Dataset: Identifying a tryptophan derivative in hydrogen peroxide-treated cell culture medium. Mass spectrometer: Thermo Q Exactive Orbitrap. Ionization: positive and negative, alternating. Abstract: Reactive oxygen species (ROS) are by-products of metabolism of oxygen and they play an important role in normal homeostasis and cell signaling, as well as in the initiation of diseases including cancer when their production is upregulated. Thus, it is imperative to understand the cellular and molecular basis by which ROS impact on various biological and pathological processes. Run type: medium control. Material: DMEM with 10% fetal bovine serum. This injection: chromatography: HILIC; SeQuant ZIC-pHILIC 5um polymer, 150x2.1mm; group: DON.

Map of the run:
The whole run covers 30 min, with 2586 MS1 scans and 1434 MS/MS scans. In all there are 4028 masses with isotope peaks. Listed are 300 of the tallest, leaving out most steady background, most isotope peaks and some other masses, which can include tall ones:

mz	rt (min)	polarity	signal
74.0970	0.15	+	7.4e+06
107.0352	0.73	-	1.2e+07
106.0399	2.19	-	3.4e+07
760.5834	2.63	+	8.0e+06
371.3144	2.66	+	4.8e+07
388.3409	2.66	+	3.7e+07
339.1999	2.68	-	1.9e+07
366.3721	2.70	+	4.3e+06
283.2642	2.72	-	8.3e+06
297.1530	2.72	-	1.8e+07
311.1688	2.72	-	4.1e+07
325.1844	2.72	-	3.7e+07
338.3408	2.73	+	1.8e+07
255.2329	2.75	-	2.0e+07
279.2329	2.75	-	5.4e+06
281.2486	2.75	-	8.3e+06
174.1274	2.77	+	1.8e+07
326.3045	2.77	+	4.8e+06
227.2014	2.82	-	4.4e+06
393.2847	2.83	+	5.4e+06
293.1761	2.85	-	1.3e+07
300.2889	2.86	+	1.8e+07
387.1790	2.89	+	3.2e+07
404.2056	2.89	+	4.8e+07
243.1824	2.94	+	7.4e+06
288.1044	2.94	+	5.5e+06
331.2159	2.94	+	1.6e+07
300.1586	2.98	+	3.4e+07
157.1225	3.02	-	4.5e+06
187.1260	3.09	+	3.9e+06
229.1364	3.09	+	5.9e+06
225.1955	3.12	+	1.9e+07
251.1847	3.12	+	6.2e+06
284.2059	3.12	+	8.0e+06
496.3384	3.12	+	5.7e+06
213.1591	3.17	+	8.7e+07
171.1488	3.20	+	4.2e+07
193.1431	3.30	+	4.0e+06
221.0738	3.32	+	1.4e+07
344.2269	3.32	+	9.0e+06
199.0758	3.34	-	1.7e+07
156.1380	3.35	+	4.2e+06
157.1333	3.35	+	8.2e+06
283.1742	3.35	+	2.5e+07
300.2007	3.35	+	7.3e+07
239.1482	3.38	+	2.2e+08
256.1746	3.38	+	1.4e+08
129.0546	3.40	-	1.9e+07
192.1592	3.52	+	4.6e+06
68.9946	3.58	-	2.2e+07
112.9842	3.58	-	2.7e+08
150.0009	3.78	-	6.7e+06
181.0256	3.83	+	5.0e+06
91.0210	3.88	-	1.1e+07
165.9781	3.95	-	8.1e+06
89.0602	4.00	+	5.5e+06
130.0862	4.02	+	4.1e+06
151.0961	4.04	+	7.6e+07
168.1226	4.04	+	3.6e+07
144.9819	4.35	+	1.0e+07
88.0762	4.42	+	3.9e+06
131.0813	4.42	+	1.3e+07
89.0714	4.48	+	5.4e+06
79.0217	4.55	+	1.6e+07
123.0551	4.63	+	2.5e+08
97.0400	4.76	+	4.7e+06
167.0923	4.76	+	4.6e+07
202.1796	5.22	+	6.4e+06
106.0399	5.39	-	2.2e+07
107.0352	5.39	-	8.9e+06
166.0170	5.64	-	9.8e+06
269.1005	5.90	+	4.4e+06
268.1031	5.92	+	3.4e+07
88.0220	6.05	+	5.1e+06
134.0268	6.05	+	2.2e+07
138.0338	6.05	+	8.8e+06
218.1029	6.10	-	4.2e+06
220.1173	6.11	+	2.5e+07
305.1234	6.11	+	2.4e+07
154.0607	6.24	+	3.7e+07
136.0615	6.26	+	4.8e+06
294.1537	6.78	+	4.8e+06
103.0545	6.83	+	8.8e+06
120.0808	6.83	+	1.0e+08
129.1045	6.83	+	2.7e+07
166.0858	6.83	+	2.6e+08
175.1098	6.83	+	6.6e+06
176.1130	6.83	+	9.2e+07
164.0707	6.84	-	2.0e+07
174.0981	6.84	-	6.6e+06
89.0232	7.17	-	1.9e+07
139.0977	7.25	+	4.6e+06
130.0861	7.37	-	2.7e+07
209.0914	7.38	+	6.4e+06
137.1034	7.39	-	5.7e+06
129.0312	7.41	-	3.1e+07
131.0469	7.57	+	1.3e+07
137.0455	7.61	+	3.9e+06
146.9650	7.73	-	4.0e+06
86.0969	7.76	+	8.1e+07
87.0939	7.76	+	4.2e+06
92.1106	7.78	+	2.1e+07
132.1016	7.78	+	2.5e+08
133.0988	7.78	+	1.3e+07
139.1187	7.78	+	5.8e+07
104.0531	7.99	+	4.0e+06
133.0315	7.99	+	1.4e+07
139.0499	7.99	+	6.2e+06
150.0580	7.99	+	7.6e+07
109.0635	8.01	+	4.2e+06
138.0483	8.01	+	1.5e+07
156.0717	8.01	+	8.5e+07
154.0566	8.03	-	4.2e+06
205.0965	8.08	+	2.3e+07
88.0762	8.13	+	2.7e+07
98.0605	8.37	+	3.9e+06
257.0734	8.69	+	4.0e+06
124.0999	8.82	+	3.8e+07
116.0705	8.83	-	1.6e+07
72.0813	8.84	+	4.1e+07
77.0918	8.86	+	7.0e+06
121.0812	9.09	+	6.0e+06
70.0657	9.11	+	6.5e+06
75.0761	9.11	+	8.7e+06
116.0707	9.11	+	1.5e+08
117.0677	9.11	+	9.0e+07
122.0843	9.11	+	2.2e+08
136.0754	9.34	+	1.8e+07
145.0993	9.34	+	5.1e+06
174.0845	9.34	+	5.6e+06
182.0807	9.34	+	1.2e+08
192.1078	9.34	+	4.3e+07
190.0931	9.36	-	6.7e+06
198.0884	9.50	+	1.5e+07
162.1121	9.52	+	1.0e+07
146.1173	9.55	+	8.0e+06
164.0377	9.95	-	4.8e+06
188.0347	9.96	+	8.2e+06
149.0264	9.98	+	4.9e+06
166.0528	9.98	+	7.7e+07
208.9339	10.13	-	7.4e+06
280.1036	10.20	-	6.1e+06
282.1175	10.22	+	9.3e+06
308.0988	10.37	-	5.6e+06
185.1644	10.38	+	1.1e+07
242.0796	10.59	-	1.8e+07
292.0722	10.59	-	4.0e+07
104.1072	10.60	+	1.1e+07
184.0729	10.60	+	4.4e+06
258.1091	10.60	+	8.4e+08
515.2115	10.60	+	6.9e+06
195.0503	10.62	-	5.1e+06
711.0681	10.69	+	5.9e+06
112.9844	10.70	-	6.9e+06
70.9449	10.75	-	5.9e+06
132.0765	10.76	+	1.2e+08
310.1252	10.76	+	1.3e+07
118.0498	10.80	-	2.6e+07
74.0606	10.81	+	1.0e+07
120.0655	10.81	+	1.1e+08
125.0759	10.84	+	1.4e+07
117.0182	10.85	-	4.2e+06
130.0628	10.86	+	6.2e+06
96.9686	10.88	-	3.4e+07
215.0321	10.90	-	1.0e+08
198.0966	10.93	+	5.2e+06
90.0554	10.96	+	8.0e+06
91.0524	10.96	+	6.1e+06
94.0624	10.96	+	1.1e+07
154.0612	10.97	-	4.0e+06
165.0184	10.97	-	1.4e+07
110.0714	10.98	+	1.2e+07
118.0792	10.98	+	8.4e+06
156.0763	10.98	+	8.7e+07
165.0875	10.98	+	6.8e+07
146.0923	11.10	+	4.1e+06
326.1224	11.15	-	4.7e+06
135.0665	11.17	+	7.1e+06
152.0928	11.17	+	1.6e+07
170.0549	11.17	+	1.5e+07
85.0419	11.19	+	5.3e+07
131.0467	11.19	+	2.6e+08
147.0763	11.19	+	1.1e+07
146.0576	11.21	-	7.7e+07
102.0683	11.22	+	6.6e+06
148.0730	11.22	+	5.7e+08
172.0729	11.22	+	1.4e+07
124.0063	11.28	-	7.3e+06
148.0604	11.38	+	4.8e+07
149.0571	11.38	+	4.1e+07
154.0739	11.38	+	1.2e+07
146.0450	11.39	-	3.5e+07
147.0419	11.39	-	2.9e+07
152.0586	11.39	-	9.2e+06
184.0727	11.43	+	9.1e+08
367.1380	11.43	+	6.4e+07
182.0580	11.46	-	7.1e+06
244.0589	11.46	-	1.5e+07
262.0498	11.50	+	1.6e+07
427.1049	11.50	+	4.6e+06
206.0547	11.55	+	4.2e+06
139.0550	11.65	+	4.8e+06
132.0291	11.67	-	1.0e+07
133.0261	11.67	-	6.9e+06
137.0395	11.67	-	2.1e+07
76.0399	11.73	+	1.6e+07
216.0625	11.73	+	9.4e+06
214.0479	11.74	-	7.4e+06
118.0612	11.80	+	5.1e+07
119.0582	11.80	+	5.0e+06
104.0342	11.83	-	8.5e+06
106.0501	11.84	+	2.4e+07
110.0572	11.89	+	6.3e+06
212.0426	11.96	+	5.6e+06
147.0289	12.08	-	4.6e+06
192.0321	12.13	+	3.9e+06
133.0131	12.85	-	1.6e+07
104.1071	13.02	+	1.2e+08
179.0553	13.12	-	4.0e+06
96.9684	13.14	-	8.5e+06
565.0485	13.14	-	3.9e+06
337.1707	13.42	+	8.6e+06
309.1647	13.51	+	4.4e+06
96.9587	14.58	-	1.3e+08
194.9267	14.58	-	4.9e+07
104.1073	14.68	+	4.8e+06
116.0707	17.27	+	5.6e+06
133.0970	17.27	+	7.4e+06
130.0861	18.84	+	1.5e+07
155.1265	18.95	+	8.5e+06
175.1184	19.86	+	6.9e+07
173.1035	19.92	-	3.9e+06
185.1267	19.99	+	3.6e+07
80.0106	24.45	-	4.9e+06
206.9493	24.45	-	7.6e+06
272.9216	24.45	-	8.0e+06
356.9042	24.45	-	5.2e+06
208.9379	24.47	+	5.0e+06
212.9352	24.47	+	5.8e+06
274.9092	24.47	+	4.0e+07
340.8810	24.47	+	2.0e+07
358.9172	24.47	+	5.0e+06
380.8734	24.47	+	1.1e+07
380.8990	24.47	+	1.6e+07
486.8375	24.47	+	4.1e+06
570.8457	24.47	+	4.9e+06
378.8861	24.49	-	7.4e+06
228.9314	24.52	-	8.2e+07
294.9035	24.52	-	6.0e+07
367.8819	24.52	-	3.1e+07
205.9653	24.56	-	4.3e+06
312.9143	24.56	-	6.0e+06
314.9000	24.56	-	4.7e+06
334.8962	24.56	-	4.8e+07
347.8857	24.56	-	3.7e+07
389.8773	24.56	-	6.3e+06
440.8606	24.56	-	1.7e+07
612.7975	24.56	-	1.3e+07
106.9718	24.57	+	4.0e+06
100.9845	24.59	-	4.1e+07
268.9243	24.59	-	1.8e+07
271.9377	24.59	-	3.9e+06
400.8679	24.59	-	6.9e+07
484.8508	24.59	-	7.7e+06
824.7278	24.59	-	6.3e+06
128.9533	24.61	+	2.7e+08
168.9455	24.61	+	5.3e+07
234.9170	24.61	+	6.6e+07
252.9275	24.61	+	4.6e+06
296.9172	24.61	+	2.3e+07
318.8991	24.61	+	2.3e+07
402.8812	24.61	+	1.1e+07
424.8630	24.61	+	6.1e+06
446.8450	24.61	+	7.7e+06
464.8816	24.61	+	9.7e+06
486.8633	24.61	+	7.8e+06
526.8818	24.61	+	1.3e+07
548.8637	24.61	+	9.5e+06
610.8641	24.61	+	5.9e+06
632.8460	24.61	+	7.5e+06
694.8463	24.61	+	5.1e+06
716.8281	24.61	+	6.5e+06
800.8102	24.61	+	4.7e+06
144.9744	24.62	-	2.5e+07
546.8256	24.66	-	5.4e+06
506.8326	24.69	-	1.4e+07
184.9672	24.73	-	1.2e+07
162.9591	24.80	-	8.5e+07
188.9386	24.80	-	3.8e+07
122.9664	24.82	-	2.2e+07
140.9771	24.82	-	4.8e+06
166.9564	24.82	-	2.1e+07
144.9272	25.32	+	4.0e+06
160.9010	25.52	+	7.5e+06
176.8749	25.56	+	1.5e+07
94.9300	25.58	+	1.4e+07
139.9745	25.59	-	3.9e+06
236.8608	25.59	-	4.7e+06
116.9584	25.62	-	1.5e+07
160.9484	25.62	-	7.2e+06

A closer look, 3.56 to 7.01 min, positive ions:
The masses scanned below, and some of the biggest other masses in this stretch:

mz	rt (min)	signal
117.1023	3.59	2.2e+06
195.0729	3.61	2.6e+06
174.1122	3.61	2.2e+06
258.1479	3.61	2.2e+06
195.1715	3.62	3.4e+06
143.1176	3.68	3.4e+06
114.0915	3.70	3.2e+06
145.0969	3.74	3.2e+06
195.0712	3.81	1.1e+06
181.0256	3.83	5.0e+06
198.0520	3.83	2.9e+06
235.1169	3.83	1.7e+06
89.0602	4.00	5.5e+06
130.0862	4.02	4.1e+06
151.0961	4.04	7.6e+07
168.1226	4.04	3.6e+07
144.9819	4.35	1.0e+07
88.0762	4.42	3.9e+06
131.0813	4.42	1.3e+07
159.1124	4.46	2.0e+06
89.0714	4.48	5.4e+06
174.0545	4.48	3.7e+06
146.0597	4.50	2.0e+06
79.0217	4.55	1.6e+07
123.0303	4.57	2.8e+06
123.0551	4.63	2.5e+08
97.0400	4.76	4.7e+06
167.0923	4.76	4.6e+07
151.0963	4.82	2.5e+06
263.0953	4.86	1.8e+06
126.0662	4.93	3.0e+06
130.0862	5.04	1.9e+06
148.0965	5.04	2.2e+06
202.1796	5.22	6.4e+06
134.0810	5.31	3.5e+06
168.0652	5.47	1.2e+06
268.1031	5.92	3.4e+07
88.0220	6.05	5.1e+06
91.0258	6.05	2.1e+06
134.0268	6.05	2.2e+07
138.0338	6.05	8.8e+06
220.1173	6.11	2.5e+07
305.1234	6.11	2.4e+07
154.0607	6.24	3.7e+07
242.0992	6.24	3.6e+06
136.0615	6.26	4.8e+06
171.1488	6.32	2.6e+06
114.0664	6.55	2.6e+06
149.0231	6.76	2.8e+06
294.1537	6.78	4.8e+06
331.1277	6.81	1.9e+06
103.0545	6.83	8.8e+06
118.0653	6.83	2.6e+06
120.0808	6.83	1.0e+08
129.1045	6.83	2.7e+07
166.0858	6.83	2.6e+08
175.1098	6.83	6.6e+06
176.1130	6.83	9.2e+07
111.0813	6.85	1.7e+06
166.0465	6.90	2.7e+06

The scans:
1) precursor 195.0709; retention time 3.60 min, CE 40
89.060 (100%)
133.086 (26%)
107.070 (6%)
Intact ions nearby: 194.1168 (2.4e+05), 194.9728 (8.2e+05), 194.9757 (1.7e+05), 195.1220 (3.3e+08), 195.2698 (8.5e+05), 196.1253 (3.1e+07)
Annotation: Formula: undetermined. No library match. The spectrum may be mixed.

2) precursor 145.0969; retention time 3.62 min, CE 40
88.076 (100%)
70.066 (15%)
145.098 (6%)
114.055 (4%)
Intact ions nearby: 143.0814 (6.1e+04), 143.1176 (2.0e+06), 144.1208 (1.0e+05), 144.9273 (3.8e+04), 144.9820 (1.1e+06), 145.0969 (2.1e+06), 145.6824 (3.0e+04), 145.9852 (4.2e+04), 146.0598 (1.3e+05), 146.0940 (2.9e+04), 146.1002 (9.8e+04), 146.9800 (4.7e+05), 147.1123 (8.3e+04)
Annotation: Ion C6H13N2O2+, likely [M+H]+ of C6H12N2O2; structure open.
Assigned peaks:
70.066 C4H8N+ (loss of C2H5NO2)
88.076 C4H10NO+ (loss of C2H3NO)
114.055 C5H8NO2+ (loss of CH5N)
145.098 C6H13N2O2+ (precursor)

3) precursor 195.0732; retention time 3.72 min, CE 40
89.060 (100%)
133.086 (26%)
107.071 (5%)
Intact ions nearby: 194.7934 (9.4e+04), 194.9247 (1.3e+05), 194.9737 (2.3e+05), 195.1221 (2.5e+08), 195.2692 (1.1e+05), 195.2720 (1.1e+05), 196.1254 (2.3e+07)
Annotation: Formula: undetermined. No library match. The spectrum may be mixed.

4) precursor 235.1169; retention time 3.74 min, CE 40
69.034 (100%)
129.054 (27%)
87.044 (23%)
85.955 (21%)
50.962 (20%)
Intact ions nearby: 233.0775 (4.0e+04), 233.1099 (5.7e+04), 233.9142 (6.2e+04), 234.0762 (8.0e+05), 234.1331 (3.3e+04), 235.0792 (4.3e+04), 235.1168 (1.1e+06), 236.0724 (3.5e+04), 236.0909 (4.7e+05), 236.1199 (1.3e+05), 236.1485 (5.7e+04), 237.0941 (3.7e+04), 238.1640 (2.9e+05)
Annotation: The ion is C10H19O6+.
Assigned peaks:
69.034 C4H5O+
87.044 C4H7O2+
129.054 C6H9O3+

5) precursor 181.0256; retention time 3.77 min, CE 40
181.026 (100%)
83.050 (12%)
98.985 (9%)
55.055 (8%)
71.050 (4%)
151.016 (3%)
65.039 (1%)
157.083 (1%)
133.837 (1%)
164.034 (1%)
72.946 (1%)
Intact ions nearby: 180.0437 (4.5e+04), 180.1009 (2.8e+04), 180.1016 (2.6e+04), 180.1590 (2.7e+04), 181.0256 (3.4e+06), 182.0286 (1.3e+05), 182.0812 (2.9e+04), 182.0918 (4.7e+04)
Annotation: The ion is C5H10O5P+.
Assigned peaks:
55.055 C4H7+
65.039 C5H5+
71.050 C4H7O+
83.050 C5H7O+ (loss of H3PO4)
98.985 H4O4P+ (loss of C5H6O)
151.016 C4H8O4P+ (loss of CH2O)
181.026 C5H10O5P+ (precursor)
Structure candidates for C5H9O5P [M+H]+, most likely first:
O=P12OCC(CO)(CO1)CO2: 0.31
O=P1(O)OCC2(COC2)CO1 (in silico): 0.06
not listed: 0.63

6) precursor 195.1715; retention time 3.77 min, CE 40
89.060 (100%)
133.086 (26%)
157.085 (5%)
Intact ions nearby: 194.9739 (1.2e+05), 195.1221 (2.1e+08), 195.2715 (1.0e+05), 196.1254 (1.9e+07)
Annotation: Formula: undetermined. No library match. The spectrum may be mixed.

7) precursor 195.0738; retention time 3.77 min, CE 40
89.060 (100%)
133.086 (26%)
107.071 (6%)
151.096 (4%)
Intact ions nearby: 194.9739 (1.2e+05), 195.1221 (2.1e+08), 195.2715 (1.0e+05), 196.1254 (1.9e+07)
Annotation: Formula: undetermined. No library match. The spectrum may be mixed.

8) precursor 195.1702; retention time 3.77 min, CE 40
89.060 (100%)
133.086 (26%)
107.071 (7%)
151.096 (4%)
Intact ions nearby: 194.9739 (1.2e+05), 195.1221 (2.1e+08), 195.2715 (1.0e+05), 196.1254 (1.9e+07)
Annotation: Formula: undetermined. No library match. The spectrum may be mixed.

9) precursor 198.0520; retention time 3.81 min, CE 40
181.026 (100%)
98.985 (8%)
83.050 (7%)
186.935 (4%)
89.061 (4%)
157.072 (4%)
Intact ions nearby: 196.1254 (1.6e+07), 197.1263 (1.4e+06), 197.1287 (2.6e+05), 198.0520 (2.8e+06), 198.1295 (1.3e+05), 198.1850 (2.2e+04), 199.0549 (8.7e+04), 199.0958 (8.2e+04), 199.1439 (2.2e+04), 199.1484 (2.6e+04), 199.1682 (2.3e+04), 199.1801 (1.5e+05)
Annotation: The ion is C5H13NO5P+.
Assigned peaks:
83.050 C5H7O+
89.061 C4H9O2+
98.985 H4O4P+ (loss of C5H9NO)
181.026 C5H10O5P+ (loss of NH3)
Structure candidates for C5H9O5P [M+NH4]+, most likely first:
O=P12OCC(CO)(CO1)CO2: 0.22
not listed: 0.78

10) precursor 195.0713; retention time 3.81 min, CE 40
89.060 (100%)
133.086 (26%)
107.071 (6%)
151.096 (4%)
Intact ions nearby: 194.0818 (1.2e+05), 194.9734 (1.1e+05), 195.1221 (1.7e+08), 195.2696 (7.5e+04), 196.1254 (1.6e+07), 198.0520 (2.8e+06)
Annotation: Formula: undetermined. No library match. The spectrum may be mixed.

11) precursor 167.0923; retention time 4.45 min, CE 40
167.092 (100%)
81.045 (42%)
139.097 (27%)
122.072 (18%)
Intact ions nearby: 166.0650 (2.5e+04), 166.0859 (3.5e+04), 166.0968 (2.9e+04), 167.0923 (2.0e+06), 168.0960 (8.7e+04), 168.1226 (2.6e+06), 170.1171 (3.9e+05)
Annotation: Tentatively 4-amino-5-formamidomethyl-2-methylpyrimidine, Cc1ncc(CNC=O)c(N)n1 (C7H10N4O, [M+H]+). Likely class: Diazines.
Assigned peaks:
81.045 C4H5N2+ (loss of C3H6N2O)
122.072 C6H8N3+ (loss of CH3NO)
139.097 C6H11N4+ (loss of CO)
167.092 C7H11N4O+ (precursor)
Structure candidates for C7H10N4O [M+H]+, most likely first:
4-amino-5-formamidomethyl-2-methylpyrimidine, Cc1ncc(CNC=O)c(N)n1: 0.66
not listed: 0.34

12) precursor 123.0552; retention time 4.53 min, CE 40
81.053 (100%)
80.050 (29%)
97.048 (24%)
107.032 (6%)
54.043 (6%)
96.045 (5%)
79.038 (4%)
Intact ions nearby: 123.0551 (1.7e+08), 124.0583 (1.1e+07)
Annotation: The ion is C6H7N2O+. Some main peaks are unassigned, so the spectrum may be mixed.

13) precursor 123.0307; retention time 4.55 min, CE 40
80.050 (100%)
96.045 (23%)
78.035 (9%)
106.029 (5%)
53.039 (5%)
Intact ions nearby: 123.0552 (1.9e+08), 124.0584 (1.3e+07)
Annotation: Formula: undetermined. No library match. The spectrum may be mixed.

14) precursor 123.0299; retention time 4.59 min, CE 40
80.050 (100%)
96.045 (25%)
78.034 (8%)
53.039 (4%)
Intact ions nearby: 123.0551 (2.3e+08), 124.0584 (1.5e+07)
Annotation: Formula: undetermined. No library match. The spectrum may be mixed.

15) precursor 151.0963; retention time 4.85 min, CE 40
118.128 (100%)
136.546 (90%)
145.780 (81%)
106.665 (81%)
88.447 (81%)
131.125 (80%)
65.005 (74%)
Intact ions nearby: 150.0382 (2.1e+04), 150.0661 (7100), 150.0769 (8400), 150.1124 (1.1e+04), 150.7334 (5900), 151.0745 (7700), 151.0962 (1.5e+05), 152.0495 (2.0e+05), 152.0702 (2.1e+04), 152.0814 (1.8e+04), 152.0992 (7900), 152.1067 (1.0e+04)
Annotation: Best ion formula, uncertain: C6H15O4+. Some main peaks are unassigned, so the spectrum may be mixed.

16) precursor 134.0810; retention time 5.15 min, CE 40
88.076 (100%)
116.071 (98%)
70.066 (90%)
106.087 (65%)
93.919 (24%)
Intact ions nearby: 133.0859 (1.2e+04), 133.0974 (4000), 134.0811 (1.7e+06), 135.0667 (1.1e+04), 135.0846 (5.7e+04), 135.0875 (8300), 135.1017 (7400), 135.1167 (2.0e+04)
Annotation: [M+H]+ of C5H11NO3: N,N-Bis(2-hydroxyethyl)formamide, O=CN(CCO)CCO, or an isomer much like it. Likely class: Carboxylic acids and derivatives.
Assigned peaks:
70.066 C4H8N+ (loss of CH2O2 + H2O)
88.076 C4H10NO+ (loss of CH2O2)
106.087 C4H12NO2+ (loss of CO)
116.071 C5H10NO2+ (loss of H2O)
Structure candidates for C5H11NO3 [M+H]+, most likely first:
N,N-Bis(2-hydroxyethyl)formamide, O=CN(CCO)CCO: 0.30
not listed: 0.70

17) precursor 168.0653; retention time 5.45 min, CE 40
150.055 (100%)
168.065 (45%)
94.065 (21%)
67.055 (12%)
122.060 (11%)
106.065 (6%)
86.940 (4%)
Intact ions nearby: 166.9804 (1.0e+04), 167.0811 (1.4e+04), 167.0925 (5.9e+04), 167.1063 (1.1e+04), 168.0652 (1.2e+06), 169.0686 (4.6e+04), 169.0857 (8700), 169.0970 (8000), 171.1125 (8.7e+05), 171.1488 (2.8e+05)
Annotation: The ion is C8H10NO3+. Likely class: Pyridines and derivatives.
Assigned peaks:
67.055 C5H7+
94.065 C6H8N+ (loss of C2H2O3)
106.065 C7H8N+ (loss of CH2O3)
122.060 C7H8NO+ (loss of CH2O2)
150.055 C8H8NO2+ (loss of H2O)
168.065 C8H10NO3+ (precursor)

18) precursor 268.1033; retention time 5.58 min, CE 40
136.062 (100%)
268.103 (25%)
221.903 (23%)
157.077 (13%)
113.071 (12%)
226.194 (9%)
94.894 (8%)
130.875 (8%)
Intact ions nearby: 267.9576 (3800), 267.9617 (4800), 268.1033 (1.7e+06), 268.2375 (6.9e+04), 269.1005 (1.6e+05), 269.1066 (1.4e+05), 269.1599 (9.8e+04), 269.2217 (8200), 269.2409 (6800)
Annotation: Best ion formula, uncertain: C10H14N5O4+.
Assigned peaks:
113.071 C5H9N2O+
136.062 C5H6N5+
268.103 C10H14N5O4+ (precursor)
Structure candidates for C10H13N5O4 [M+H]+, most likely first:
2-(hydroxymethyl)-5-(2-imino-1H-purin-9-yl)oxolane-3,4-diol, N=c1nc2c(c[nH]1)ncn2C1OC(CO)C(O)C1O: 0.11
Adenosine, Nc1ncnc2c1ncn2C1OC(CO)C(O)C1O: 0.05
2-(6-aminopurin-9-yl)-5-methoxyoxolane-3,4-diol, COC1OC(n2cnc3c(N)ncnc32)C(O)C1O: 0.04
not listed: 0.80

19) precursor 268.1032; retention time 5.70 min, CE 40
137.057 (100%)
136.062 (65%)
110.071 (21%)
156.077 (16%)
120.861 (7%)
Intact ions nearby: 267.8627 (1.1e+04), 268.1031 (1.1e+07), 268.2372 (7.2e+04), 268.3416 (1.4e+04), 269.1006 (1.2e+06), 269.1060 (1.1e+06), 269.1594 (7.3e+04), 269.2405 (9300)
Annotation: Best ion formula, uncertain: C10H14N5O4+.
Assigned peaks:
110.071 C5H8N3+
136.062 C5H6N5+
156.077 C6H10N3O2+
Structure candidates for C10H13N5O4 [M+H]+, most likely first:
2-(hydroxymethyl)-5-(2-imino-1H-purin-9-yl)oxolane-3,4-diol, N=c1nc2c(c[nH]1)ncn2C1OC(CO)C(O)C1O: 0.11
not listed: 0.89

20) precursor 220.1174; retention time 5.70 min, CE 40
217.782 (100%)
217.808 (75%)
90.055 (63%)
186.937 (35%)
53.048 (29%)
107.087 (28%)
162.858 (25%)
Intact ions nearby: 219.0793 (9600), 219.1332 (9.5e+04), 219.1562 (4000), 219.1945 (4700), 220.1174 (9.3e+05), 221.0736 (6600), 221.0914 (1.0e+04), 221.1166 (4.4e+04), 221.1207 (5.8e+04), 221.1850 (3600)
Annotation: Best ion formula, uncertain: C9H18NO5+. Some main peaks are unassigned, so the spectrum may be mixed.

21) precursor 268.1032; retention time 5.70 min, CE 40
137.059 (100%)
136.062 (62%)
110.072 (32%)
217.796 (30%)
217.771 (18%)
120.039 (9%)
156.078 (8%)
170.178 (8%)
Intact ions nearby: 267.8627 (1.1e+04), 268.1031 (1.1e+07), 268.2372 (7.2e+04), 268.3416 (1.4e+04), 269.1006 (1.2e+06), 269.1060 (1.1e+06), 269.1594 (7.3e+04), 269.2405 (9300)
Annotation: Best ion formula, uncertain: C10H14N5O4+.
Assigned peaks:
110.072 C5H8N3+
136.062 C5H6N5+
137.059 C6H7N3O+•
Structure candidates for C10H13N5O4 [M+H]+, most likely first:
2-(hydroxymethyl)-5-(2-imino-1H-purin-9-yl)oxolane-3,4-diol, N=c1nc2c(c[nH]1)ncn2C1OC(CO)C(O)C1O: 0.11
not listed: 0.89

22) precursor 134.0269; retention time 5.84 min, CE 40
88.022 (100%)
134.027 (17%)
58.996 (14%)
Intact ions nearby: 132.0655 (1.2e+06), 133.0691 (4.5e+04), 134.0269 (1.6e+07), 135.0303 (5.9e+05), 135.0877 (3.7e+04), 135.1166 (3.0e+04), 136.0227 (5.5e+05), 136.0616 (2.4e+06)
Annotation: C4H7NO2S, seen as [M+H]+. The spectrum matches Thiazolidine-4-carboxylic acid, O=C(O)C1CSCN1 (MSI level 2).
Assigned peaks:
58.996 C2H3S+ (loss of C2H5NO2)
88.022 C3H6NS+ (loss of CH2O2)
134.027 C4H8NO2S+ (precursor)

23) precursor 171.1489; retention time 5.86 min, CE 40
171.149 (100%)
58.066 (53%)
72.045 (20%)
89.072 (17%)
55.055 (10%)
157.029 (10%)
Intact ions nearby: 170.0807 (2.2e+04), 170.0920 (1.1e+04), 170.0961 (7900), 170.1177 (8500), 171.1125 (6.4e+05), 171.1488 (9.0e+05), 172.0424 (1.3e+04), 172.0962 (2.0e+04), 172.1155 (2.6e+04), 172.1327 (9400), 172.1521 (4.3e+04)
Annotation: The ion is C9H19N2O+.
Assigned peaks:
55.055 C4H7+
58.066 C3H8N+
72.045 C3H6NO+ (loss of C6H13N)
89.072 C3H9N2O+ (loss of C6H10)
171.149 C9H19N2O+ (precursor)

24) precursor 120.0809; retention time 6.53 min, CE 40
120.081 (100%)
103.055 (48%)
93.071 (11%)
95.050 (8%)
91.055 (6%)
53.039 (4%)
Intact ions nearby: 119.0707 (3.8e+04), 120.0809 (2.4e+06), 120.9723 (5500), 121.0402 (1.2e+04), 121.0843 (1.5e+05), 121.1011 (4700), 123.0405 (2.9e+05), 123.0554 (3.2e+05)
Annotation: The ion is C8H10N+. Possibly formed in the source.
Assigned peaks:
53.039 C4H5+ (loss of C4H5N)
91.055 C7H7+ (loss of CH3N)
93.071 C7H9+ (loss of HCN)
103.055 C8H7+ (loss of NH3)
120.081 C8H10N+ (precursor)

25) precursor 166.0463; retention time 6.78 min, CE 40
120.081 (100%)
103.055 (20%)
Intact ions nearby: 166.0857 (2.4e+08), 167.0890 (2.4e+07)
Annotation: Formula: undetermined. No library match. The spectrum may be mixed.

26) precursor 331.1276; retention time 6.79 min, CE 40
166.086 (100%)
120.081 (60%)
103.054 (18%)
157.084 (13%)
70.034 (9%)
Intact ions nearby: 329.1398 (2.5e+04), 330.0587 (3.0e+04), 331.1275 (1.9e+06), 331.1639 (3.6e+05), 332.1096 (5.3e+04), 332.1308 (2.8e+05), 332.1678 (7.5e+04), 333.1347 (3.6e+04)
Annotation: Candidate ion formulas, none certain: C17H19N2O5+, score 0.31. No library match.

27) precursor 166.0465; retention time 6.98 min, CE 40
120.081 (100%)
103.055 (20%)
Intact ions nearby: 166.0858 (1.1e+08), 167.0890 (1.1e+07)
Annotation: Formula: undetermined. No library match. The spectrum may be mixed.

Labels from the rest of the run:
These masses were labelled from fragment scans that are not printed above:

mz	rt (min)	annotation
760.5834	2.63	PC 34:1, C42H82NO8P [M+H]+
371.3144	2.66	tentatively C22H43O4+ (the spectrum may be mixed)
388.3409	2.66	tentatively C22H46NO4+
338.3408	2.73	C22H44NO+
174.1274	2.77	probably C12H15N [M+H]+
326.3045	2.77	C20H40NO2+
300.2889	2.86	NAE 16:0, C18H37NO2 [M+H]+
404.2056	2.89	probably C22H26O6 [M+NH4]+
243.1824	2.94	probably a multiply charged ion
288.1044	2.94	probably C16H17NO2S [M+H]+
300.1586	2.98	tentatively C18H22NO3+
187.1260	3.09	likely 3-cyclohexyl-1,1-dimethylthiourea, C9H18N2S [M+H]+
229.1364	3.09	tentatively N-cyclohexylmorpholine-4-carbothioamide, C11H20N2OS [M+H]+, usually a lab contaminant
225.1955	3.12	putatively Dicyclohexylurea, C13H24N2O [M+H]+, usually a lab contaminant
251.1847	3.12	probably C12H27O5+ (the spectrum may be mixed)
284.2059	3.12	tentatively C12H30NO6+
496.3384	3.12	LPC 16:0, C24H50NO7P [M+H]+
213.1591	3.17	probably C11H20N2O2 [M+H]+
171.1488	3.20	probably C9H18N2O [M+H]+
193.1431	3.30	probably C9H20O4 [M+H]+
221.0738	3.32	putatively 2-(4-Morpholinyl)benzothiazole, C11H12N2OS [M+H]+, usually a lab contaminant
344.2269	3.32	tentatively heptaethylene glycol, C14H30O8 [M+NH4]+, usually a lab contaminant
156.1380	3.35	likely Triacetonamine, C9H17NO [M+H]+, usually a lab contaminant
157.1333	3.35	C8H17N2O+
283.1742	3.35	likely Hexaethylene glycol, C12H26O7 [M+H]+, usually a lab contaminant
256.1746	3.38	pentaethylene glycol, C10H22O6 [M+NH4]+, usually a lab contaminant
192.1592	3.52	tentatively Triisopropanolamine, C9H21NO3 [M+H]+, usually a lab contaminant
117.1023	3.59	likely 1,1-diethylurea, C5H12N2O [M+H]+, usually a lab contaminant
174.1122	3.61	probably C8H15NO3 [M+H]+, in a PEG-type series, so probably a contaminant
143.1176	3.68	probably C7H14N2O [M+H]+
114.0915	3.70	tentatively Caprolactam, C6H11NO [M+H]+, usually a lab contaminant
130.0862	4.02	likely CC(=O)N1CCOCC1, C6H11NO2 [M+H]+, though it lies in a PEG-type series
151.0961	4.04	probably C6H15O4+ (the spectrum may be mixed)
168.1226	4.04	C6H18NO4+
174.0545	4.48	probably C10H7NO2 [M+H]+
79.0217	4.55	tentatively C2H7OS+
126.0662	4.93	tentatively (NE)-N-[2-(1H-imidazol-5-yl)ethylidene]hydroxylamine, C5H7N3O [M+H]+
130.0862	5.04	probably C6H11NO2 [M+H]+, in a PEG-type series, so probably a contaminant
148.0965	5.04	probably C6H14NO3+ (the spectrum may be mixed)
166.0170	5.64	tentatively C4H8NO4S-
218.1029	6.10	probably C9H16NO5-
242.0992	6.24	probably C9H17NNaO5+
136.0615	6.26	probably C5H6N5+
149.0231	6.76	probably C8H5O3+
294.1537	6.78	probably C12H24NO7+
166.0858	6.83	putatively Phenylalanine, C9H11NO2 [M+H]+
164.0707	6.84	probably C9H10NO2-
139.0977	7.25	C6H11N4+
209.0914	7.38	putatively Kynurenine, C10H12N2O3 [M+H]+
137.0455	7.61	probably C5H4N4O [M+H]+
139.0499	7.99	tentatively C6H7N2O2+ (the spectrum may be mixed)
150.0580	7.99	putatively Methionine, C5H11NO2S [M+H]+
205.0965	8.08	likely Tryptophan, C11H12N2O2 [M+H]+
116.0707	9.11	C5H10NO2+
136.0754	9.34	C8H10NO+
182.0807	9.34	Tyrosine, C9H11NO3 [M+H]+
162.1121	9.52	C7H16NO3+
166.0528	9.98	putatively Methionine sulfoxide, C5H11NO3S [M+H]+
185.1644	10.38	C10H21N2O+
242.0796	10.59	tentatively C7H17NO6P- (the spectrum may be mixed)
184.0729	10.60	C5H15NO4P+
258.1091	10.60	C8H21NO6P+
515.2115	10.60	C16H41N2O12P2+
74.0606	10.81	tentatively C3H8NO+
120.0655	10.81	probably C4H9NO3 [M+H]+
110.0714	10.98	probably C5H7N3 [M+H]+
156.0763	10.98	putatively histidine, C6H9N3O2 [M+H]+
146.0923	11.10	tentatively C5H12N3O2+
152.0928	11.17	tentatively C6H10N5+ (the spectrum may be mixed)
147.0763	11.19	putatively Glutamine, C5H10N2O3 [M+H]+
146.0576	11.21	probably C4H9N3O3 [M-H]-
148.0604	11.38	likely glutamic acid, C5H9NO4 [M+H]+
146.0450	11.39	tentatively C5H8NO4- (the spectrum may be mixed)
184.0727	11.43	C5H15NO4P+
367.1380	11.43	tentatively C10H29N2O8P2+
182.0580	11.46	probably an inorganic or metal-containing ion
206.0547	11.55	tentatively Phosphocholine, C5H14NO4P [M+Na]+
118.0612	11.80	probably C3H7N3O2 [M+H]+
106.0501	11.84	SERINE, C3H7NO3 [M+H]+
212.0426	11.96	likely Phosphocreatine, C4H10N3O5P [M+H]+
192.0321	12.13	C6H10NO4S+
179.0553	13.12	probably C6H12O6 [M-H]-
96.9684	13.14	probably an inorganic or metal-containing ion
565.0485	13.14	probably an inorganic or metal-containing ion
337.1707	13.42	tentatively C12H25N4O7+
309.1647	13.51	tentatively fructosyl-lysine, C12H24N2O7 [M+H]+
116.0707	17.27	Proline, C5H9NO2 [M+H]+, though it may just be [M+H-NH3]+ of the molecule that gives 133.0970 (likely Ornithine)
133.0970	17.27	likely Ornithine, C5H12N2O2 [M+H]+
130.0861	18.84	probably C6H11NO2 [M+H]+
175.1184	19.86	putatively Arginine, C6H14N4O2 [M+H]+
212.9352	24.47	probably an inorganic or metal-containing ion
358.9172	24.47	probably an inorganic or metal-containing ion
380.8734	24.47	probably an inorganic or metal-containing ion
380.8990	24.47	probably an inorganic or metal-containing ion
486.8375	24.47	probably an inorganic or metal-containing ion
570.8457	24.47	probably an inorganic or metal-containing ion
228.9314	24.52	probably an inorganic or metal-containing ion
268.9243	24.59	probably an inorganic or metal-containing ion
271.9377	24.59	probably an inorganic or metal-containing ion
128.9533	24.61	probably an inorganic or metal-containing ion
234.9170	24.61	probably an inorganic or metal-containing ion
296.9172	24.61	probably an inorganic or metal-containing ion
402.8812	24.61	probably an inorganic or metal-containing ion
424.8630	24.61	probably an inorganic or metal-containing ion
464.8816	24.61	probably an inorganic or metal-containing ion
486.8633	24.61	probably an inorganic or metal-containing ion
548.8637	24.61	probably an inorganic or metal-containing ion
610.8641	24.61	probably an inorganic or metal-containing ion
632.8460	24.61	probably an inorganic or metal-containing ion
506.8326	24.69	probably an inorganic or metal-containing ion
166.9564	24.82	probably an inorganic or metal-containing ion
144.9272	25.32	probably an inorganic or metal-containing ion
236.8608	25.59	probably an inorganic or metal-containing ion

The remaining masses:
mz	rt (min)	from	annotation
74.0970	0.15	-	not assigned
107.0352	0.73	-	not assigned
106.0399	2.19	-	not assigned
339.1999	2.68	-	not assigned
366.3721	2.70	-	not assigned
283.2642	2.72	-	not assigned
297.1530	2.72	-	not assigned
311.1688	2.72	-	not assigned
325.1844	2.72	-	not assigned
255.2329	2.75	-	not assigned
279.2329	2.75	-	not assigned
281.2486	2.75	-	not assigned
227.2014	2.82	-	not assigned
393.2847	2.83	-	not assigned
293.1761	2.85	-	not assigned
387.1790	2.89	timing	probably [M+H]+ of the molecule that gives 404.2056 (C22H26O6)
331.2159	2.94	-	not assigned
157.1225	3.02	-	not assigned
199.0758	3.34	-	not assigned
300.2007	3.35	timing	probably [M+NH4]+ of the molecule that gives 283.1742 (likely Hexaethylene glycol), usually a lab contaminant
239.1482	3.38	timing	probably [M+H]+ of the molecule that gives 256.1746 (pentaethylene glycol), usually a lab contaminant
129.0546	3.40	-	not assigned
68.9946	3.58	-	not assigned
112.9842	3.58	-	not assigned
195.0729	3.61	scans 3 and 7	not assigned
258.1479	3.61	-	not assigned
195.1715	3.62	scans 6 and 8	not assigned
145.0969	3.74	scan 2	probably C6H12N2O2 [M+H]+
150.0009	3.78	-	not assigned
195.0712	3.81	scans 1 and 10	not assigned
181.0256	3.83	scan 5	C5H10O5P+
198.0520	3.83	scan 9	C5H13NO5P+
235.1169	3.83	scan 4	C10H19O6+
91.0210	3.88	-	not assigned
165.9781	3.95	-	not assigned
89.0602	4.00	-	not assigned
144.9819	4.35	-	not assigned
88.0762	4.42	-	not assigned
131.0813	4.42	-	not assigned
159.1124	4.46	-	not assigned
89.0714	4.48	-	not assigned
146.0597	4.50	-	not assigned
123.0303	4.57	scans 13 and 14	not assigned
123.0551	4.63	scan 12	probably C6H7N2O+ (the spectrum may be mixed)
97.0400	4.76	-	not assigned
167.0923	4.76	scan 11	tentatively 4-amino-5-formamidomethyl-2-methylpyrimidine, C7H10N4O [M+H]+
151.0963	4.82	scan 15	tentatively C6H15O4+ (the spectrum may be mixed)
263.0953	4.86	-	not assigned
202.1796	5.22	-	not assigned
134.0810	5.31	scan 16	N,N-Bis(2-hydroxyethyl)formamide or an isomer, C5H11NO3 [M+H]+, usually a lab contaminant
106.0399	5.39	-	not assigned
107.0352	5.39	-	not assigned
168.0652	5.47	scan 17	C8H10NO3+
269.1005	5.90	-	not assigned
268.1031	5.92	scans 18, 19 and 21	tentatively C10H14N5O4+
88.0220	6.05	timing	probably an in-source fragment of the molecule that gives 134.0268 (putatively Thiazolidine-4-carboxylic acid)
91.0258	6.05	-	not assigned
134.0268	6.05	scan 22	putatively Thiazolidine-4-carboxylic acid, C4H7NO2S [M+H]+
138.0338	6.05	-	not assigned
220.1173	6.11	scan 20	tentatively C9H18NO5+ (the spectrum may be mixed)
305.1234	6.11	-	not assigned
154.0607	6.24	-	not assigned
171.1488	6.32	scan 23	C9H19N2O+
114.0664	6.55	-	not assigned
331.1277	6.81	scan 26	not assigned
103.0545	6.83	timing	probably an in-source fragment of the molecule that gives 120.0808 (C8H10N+)
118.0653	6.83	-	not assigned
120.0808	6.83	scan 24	C8H10N+
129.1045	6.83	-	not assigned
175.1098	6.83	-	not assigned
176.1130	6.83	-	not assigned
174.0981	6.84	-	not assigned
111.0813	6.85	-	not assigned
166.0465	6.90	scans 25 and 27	not assigned
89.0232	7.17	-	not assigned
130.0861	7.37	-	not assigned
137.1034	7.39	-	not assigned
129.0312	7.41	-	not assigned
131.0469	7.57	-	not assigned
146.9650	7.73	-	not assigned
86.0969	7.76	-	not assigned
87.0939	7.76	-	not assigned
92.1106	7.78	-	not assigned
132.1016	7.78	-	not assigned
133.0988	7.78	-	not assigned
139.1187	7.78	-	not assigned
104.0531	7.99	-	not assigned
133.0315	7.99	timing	probably [M+H-NH3]+ of the molecule that gives 150.0580 (putatively Methionine)
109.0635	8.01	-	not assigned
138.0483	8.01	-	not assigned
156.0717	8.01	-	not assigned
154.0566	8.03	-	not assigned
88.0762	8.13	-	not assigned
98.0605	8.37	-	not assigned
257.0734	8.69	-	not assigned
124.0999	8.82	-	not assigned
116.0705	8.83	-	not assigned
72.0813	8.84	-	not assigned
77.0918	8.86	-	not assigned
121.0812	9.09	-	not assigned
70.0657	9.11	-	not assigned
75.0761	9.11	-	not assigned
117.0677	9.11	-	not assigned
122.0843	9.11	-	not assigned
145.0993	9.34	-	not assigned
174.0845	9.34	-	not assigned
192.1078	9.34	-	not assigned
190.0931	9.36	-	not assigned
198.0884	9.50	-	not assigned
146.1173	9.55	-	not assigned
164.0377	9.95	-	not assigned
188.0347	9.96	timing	probably [M+Na]+ of the molecule that gives 166.0528 (putatively Methionine sulfoxide)
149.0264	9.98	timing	probably [M+H-NH3]+ of the molecule that gives 166.0528 (putatively Methionine sulfoxide)
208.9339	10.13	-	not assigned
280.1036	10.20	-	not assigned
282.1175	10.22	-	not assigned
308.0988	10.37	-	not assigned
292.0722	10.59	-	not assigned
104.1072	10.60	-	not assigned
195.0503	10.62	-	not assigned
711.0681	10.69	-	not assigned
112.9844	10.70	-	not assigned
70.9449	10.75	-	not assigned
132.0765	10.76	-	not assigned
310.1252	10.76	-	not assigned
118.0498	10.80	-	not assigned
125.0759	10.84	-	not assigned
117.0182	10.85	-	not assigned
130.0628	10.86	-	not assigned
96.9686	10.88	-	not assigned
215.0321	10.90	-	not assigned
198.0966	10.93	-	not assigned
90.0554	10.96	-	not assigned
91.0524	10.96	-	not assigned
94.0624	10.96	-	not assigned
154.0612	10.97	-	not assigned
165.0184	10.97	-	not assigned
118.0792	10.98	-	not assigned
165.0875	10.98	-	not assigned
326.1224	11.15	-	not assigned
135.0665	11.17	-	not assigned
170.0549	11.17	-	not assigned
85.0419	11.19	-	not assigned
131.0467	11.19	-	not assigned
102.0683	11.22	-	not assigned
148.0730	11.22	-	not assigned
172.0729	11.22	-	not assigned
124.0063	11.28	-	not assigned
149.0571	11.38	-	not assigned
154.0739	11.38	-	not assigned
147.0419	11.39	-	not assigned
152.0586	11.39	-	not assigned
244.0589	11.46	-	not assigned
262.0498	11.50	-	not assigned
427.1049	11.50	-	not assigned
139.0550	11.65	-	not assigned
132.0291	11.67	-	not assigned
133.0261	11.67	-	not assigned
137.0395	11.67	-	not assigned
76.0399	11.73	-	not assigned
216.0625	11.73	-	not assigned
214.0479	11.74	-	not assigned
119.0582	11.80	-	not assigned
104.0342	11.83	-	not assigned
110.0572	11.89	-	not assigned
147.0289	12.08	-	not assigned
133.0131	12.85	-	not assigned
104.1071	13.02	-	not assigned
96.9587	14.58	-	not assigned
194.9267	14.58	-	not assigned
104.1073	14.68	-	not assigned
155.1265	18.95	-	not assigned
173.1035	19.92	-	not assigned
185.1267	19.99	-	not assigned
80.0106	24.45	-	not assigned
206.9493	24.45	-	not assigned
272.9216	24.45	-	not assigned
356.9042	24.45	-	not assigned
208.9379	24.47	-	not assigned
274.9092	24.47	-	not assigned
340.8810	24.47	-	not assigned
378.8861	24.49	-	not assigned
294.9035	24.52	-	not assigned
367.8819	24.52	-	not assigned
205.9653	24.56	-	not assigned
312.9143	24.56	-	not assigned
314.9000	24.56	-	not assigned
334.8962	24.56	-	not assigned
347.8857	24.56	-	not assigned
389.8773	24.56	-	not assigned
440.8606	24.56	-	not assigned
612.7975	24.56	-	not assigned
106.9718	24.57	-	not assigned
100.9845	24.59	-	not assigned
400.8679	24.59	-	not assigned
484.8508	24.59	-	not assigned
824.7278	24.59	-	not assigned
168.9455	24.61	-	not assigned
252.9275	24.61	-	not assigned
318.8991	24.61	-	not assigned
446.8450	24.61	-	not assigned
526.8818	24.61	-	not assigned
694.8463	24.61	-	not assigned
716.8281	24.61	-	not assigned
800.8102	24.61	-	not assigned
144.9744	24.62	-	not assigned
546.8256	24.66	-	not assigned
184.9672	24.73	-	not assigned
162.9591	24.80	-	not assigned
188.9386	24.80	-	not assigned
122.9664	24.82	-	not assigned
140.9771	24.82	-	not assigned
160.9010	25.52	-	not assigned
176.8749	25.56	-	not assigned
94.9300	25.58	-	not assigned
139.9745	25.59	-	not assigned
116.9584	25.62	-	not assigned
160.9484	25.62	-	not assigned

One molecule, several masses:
- At 2.89 min, 2 masses probably come from one molecule, C22H26O6: 404.2056 [M+NH4]+ and 387.1790 [M+H]+.
- At 3.35 min, 2 masses probably come from one molecule, likely Hexaethylene glycol (C12H26O7), usually a lab contaminant: 283.1742 [M+H]+ and 300.2007 [M+NH4]+.
- At 3.38 min, 2 masses probably come from one molecule, pentaethylene glycol (C10H22O6), usually a lab contaminant: 256.1746 [M+NH4]+ and 239.1482 [M+H]+.
- At 6.05 min, 2 masses probably come from one molecule, putatively Thiazolidine-4-carboxylic acid (C4H7NO2S): 134.0268 [M+H]+ and 88.0220 fragment.
- At 7.99 min, 2 masses probably come from one molecule, putatively Methionine (C5H11NO2S): 150.0580 [M+H]+ and 133.0315 [M+H-NH3]+.
- At 9.98 min, 3 masses probably come from one molecule, putatively Methionine sulfoxide (C5H11NO3S): 166.0528 [M+H]+, 188.0347 [M+Na]+ and 149.0264 [M+H-NH3]+.